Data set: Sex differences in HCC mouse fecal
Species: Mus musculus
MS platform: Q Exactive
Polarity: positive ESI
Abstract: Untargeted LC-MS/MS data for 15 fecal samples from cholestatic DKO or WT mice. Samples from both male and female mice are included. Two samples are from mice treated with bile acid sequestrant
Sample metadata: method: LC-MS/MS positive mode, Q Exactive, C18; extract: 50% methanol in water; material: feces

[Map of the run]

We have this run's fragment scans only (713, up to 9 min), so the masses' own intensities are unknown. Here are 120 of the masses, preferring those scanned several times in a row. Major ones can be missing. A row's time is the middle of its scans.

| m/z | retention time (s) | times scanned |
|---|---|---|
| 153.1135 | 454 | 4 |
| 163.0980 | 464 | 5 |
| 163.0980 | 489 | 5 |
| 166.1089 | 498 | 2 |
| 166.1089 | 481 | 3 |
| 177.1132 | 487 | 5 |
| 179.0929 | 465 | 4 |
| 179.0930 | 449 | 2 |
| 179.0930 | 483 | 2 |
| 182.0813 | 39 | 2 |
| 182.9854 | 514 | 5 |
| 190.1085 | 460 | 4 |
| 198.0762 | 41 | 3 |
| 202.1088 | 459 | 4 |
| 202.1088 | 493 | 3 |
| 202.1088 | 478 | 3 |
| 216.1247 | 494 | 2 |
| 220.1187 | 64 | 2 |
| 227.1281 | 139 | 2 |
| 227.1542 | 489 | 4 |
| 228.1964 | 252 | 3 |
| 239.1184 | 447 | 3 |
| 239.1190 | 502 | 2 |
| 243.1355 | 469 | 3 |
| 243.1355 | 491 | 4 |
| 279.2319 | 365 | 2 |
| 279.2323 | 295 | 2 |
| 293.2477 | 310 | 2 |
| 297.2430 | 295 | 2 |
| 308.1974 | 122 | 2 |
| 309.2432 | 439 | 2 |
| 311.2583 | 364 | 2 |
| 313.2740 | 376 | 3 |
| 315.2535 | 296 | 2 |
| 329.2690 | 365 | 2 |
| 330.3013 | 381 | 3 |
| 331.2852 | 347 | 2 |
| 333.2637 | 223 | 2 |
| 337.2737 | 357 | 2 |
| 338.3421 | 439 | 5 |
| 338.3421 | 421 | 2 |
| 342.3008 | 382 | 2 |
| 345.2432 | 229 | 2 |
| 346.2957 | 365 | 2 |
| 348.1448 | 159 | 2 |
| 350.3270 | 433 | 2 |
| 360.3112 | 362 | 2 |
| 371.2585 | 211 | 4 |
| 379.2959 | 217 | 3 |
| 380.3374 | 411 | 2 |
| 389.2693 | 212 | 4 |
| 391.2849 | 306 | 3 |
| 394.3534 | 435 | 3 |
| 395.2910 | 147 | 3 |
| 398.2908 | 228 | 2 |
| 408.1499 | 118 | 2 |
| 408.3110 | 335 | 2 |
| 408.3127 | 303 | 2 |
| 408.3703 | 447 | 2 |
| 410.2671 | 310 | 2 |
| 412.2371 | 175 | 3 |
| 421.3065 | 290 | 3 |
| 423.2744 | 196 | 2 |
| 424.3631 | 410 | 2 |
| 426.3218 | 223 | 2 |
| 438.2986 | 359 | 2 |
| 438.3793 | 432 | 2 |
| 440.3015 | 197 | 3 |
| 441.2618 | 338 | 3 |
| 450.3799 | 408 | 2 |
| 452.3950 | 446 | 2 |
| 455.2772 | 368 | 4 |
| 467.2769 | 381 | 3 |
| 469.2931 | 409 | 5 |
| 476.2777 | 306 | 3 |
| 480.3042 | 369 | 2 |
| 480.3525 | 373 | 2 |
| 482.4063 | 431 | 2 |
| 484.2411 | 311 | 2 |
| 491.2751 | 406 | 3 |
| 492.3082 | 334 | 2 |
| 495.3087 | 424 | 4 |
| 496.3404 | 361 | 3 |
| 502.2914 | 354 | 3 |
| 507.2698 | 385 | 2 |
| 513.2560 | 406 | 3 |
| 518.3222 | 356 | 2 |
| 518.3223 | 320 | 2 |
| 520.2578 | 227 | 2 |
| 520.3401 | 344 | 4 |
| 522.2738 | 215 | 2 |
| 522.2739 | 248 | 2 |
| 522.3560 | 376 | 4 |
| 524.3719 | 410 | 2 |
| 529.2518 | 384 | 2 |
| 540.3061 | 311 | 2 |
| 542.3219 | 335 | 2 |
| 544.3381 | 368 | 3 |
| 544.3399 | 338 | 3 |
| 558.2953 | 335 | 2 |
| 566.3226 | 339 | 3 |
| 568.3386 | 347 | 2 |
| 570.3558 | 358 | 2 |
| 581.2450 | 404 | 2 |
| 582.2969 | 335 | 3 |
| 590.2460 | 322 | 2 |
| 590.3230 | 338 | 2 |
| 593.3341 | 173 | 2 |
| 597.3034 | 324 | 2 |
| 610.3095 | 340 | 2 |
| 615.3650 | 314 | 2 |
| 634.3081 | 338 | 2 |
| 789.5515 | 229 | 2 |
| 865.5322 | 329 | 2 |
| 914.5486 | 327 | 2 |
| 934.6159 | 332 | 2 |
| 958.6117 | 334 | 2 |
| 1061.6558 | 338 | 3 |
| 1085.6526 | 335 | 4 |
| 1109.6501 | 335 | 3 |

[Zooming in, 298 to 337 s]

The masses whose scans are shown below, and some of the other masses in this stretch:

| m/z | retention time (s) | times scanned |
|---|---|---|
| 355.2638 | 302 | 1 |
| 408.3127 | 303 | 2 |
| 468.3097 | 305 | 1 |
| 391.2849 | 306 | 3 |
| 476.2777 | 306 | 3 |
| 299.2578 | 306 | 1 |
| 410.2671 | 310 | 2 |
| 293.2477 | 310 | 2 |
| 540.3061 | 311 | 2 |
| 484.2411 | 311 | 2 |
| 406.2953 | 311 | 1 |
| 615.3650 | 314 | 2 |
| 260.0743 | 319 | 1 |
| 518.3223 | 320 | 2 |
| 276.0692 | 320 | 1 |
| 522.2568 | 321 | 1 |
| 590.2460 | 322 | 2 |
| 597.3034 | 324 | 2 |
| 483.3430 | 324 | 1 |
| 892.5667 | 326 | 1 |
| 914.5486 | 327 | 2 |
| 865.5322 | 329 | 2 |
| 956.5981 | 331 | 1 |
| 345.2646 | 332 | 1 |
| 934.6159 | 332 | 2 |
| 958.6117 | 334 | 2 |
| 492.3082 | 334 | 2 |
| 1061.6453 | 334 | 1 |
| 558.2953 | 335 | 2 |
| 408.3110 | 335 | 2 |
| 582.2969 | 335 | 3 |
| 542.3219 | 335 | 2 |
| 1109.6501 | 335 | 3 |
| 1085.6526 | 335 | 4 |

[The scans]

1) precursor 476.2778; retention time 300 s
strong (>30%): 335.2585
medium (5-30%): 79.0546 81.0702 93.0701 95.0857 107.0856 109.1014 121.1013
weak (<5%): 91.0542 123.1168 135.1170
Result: Lipid: LPE 18:3 (C23H42NO7P, [M+H]+). Double-bond position and branching are not determined.
Peaks: 79.0546 C6H7+; 81.0702 C6H9+; 93.0701 C7H9+; 95.0857 C7H11+; 107.0856 C8H11+; 109.1014 C8H13+; 121.1013 C9H13+; 335.2585 C21H35O3+

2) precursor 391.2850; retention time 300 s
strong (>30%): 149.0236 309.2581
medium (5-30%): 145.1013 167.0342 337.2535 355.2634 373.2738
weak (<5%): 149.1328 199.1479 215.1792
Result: Level 3: C24H38O4 | [M+H]+ | 12-Ketolithocholic acid or isomer | CC(CCC(=O)O)C1CCC2C3CCC4CC(O)CCC4(C)C3CC(=O)C12C. Belongs to Lipids and lipid-like molecules / Steroids and steroid derivatives.
Peaks: 145.1013 C11H13+; 149.0236 C8H5O3+; 149.1328 C11H17+; 167.0342 C8H7O4+; 199.1479 C15H19+; 215.1792 C16H23+; 309.2581 C23H33+; 337.2535 C24H33O+; 355.2634 C24H35O2+; 373.2738 C24H37O3+

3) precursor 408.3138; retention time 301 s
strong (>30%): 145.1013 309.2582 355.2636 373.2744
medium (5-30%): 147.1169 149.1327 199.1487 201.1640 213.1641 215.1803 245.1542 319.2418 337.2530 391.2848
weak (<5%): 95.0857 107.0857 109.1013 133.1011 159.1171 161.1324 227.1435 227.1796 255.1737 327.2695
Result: Elutes with scan 2, and the two masses fit one molecule, C24H38O4, as [M+H]+ there and [M+NH4]+ here. [M+NH4]+ of C24H38O4. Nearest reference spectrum 12-Ketolithocholic acid, CC(CCC(=O)O)C1CCC2C3CCC4CC(O)CCC4(C)C3CC(=O)C12C; the fit is partial, so an isomer is as likely.
Peaks: 107.0857 C8H11+; 109.1013 C8H13+; 309.2582 C23H33+; 337.2530 C24H33O+; 355.2636 C24H35O2+; 373.2744 C24H37O3+; 391.2848 C24H39O4+

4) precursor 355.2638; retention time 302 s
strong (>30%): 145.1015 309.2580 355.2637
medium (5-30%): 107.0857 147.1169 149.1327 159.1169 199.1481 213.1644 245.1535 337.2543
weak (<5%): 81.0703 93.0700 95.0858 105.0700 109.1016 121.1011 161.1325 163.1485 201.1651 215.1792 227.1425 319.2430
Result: Elutes with scan 2, and together they fit one molecule, C24H38O4, as [M+H]+ there and [M+H-2H2O]+ here. That would make the ion C24H35O2+.
Peaks: 95.0858 C7H11+; 105.0700 C8H9+; 107.0857 C8H11+; 109.1016 C8H13+; 145.1015 C11H13+; 147.1169 C11H15+; 149.1327 C11H17+; 159.1169 C12H15+; 163.1485 C12H19+; 199.1481 C15H19+; 201.1651 C15H21+; 213.1644 C16H21+; 215.1792 C16H23+; 227.1425 C16H19O+; 245.1535 C16H21O2+; 309.2580 C23H33+; 337.2543 C24H33O+; 355.2637 C24H35O2+ precursor

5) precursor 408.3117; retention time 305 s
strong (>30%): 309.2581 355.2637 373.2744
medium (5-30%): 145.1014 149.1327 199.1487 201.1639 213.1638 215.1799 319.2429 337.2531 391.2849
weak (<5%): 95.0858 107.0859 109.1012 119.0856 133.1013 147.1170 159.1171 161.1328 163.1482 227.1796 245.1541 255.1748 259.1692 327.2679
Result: Comes out with scan 2, and the two masses fit one molecule, C24H38O4, as [M+H]+ there and [M+NH4]+ here. [M+NH4]+ of C24H38O4. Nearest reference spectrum 12-Ketolithocholic acid, C12(C)CCC(O)CC1CCC1C2CC(=O)C2(C)C(C(C)CCC(=O)O)CCC12; the fit is partial, so an isomer is as likely. Class: Lipids and lipid-like molecules / Steroids and steroid derivatives.
Peaks: 95.0858 C7H11+; 107.0859 C8H11+; 109.1012 C8H13+; 119.0856 C9H11+; 133.1013 C10H13+; 145.1014 C11H13+; 147.1170 C11H15+; 149.1327 C11H17+; 159.1171 C12H15+; 161.1328 C12H17+; 163.1482 C12H19+; 199.1487 C15H19+; 201.1639 C15H21+; 213.1638 C16H21+; 215.1799 C16H23+; 309.2581 C23H33+; 337.2531 C24H33O+; 355.2637 C24H35O2+; 373.2744 C24H37O3+; 391.2849 C24H39O4+

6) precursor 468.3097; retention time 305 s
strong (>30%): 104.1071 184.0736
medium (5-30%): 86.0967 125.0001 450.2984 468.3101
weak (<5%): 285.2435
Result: lysophosphatidylcholine; LPC 14:0; C22H46NO7P; [M+H]+.
Peaks: 86.0967 C5H12N+; 104.1071 C5H14NO+; 125.0001 C2H6O4P+; 184.0736 C5H15NO4P+; 450.2984 C22H45NO6P+; 468.3101 C22H47NO7P+ precursor

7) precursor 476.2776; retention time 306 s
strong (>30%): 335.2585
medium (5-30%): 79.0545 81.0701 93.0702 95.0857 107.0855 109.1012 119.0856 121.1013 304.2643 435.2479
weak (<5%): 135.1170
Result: Fragments are those of a lysophosphatidylethanolamine. Mass fits LPE 18:3, C23H42NO7P, as [M+H]+.
Peaks: 79.0545 C6H7+; 81.0701 C6H9+; 93.0702 C7H9+; 95.0857 C7H11+; 107.0855 C8H11+; 109.1012 C8H13+; 119.0856 C9H11+; 121.1013 C9H13+; 304.2643 C20H34NO+; 335.2585 C21H35O3+

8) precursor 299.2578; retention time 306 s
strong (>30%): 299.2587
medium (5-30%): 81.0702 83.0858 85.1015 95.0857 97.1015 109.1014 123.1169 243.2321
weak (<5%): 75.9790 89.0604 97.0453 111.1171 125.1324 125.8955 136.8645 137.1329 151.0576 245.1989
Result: A weak lead: MG 15:0, C18H36O4, [M+H-H2O]+. (p = 0.62).
Peaks: 81.0702 C6H9+; 83.0858 C6H11+; 85.1015 C6H13+; 95.0857 C7H11+; 97.1015 C7H13+; 109.1014 C8H13+; 111.1171 C8H15+; 123.1169 C9H15+; 125.1324 C9H17+; 137.1329 C10H17+; 243.2321 C15H31O2+; 299.2587 C18H35O3+ precursor

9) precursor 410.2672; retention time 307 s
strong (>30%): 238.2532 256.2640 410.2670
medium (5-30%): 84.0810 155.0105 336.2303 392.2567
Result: [M+H]+ of LPE O-14:1, C19H40NO6P. (p = 0.93).
Peaks: 84.0810 C5H10N+; 155.0105 C3H8O5P+; 238.2532 C16H32N+; 256.2640 C16H34NO+; 336.2303 C16H35NO4P+; 392.2567 C19H39NO5P+; 410.2670 C19H41NO6P+ precursor

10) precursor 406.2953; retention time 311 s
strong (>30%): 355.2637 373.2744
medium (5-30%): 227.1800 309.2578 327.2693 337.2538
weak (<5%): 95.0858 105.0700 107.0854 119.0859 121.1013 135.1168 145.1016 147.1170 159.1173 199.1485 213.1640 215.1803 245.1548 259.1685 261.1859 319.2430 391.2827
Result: Best ion formula, uncertain: C24H40NO4+.

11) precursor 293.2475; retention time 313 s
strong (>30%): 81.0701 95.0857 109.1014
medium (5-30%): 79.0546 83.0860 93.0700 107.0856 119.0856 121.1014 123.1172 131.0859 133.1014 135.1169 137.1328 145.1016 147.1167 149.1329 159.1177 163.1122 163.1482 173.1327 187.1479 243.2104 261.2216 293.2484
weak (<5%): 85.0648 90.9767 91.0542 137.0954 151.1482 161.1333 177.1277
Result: Likely formula C19H32O2 ([M+H]+, ion C19H33O2+). (p = 0.93).
Peaks: 79.0546 C6H7+; 81.0701 C6H9+; 83.0860 C6H11+; 93.0700 C7H9+; 95.0857 C7H11+; 107.0856 C8H11+; 109.1014 C8H13+; 119.0856 C9H11+; 121.1014 C9H13+; 123.1172 C9H15+; 131.0859 C10H11+; 133.1014 C10H13+; 135.1169 C10H15+; 137.1328 C10H17+; 145.1016 C11H13+; 147.1167 C11H15+; 149.1329 C11H17+; 151.1482 C11H19+; 159.1177 C12H15+; 161.1333 C12H17+; 163.1122 C11H15O+; 163.1482 C12H19+; 243.2104 C18H27+; 261.2216 C18H29O+; 293.2484 C19H33O2+ precursor

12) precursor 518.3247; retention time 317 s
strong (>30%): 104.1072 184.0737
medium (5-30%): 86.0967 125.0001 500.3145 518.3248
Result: lysophosphatidylcholine; LPC 18:3; C26H48NO7P; [M+H]+. The chain is known only by its carbons and double bonds.
Peaks: 86.0967 C5H12N+; 104.1072 C5H14NO+; 125.0001 C2H6O4P+; 184.0737 C5H15NO4P+; 500.3145 C26H47NO6P+; 518.3248 C26H49NO7P+ precursor

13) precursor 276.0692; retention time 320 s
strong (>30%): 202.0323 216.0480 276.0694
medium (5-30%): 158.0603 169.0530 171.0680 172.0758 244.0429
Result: Ion formula C14H14NO3S+; adduct and structure open. (p = 0.99).
Peaks: 158.0603 C10H8NO+; 171.0680 C11H9NO+•; 172.0758 C11H10NO+; 202.0323 C11H8NOS+; 216.0480 C12H10NOS+; 244.0429 C13H10NO2S+; 276.0694 C14H14NO3S+ precursor

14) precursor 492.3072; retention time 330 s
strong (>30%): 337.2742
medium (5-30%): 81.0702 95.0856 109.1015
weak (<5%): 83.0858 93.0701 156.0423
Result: Small ions: 109.1015 C8H13+, 95.0856 C7H11+, 81.0702 C6H9+. Formula candidates: C26H42N3O6+ 0.46.

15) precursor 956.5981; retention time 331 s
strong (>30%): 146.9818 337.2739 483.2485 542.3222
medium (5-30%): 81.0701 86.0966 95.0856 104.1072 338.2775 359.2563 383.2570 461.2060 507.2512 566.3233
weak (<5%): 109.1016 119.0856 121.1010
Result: Small ions: 104.1072 C5H14NO+, 95.0856 C7H11+, 86.0966 C5H12N+, 81.0701 C6H9+. Possible markers: 86.0966 (leucine or isoleucine immonium).

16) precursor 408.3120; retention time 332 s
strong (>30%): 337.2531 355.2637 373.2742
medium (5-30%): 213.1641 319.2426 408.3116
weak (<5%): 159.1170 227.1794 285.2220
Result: Likely formula C24H38O4 ([M+NH4]+, ion C24H42NO4+). (p = 0.94). Likely class: Steroids and steroid derivatives.
Ranked candidates for C24H38O4 [M+NH4]+: 12alpha-hydroxy-3-oxo-5beta-cholan-24-oate, CC(CCC(=O)O)C1CCC2C3CCC4CC(=O)CCC4(C)C3CC(O)C12C (0.28); 7alpha-hydroxy-3-oxo-5beta-cholan-24-oate, CC(CCC(=O)O)C1CCC2C3C(O)CC4CC(=O)CCC4(C)C3CCC12C (0.21); CC(CCC(=O)O)C1CCC2C3CC(=O)C4CC(O)CCC4(C)C3CCC12C (0.03); something else (0.48)
Peaks: 213.1641 C16H21+; 319.2426 C24H31+; 337.2531 C24H33O+; 355.2637 C24H35O2+; 373.2742 C24H37O3+; 408.3116 C24H42NO4+ precursor

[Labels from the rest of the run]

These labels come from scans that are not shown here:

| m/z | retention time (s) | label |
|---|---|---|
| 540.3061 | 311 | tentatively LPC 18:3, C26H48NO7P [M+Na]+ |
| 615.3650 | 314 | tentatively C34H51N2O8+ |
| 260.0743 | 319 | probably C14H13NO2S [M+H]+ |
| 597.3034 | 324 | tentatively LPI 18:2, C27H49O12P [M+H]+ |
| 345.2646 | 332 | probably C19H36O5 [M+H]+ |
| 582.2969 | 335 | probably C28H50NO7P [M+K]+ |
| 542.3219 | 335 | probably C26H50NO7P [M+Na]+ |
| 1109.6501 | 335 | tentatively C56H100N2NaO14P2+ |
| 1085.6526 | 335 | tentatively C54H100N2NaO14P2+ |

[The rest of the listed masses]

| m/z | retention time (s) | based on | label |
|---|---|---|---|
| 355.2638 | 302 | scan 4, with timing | probably [M+H-2H2O]+ of the molecule that gives 391.2849 (tentatively 12-Ketolithocholic acid or an isomer) |
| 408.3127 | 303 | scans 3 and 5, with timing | probably [M+NH4]+ of the molecule that gives 391.2849 (tentatively 12-Ketolithocholic acid or an isomer) |
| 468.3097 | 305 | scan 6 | LPC 14:0, C22H46NO7P [M+H]+ |
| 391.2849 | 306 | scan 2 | tentatively 12-Ketolithocholic acid or an isomer, C24H38O4 [M+H]+ |
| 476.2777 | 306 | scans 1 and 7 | LPE 18:3, C23H42NO7P [M+H]+ |
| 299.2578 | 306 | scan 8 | tentatively MG 15:0, C18H36O4 [M+H-H2O]+ |
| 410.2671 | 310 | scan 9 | LPE O-14:1, C19H40NO6P [M+H]+ |
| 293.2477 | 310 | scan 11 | probably C19H32O2 [M+H]+ |
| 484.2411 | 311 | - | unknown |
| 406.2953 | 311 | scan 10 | tentatively C24H40NO4+ |
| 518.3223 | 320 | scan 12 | LPC 18:3, C26H48NO7P [M+H]+ |
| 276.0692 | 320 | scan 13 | C14H14NO3S+ |
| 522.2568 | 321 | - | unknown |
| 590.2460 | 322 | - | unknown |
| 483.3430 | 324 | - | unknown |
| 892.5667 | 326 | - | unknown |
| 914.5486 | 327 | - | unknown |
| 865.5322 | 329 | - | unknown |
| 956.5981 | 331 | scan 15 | unknown |
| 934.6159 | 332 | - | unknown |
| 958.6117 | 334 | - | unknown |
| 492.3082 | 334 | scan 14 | unknown |
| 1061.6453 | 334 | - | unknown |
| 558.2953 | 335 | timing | probably [M+K]+ of the molecule that gives 542.3219 (C26H50NO7P) |
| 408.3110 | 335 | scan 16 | probably C24H38O4 [M+NH4]+ |

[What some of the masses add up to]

- At 306 s, 3 masses probably come from one molecule, tentatively 12-Ketolithocholic acid or an isomer (C24H38O4): 391.2849 [M+H]+, 408.3127 [M+NH4]+ and 355.2638 [M+H-2H2O]+.
- At 335 s, 2 masses probably come from one molecule, C26H50NO7P: 542.3219 [M+Na]+ and 558.2953 [M+K]+.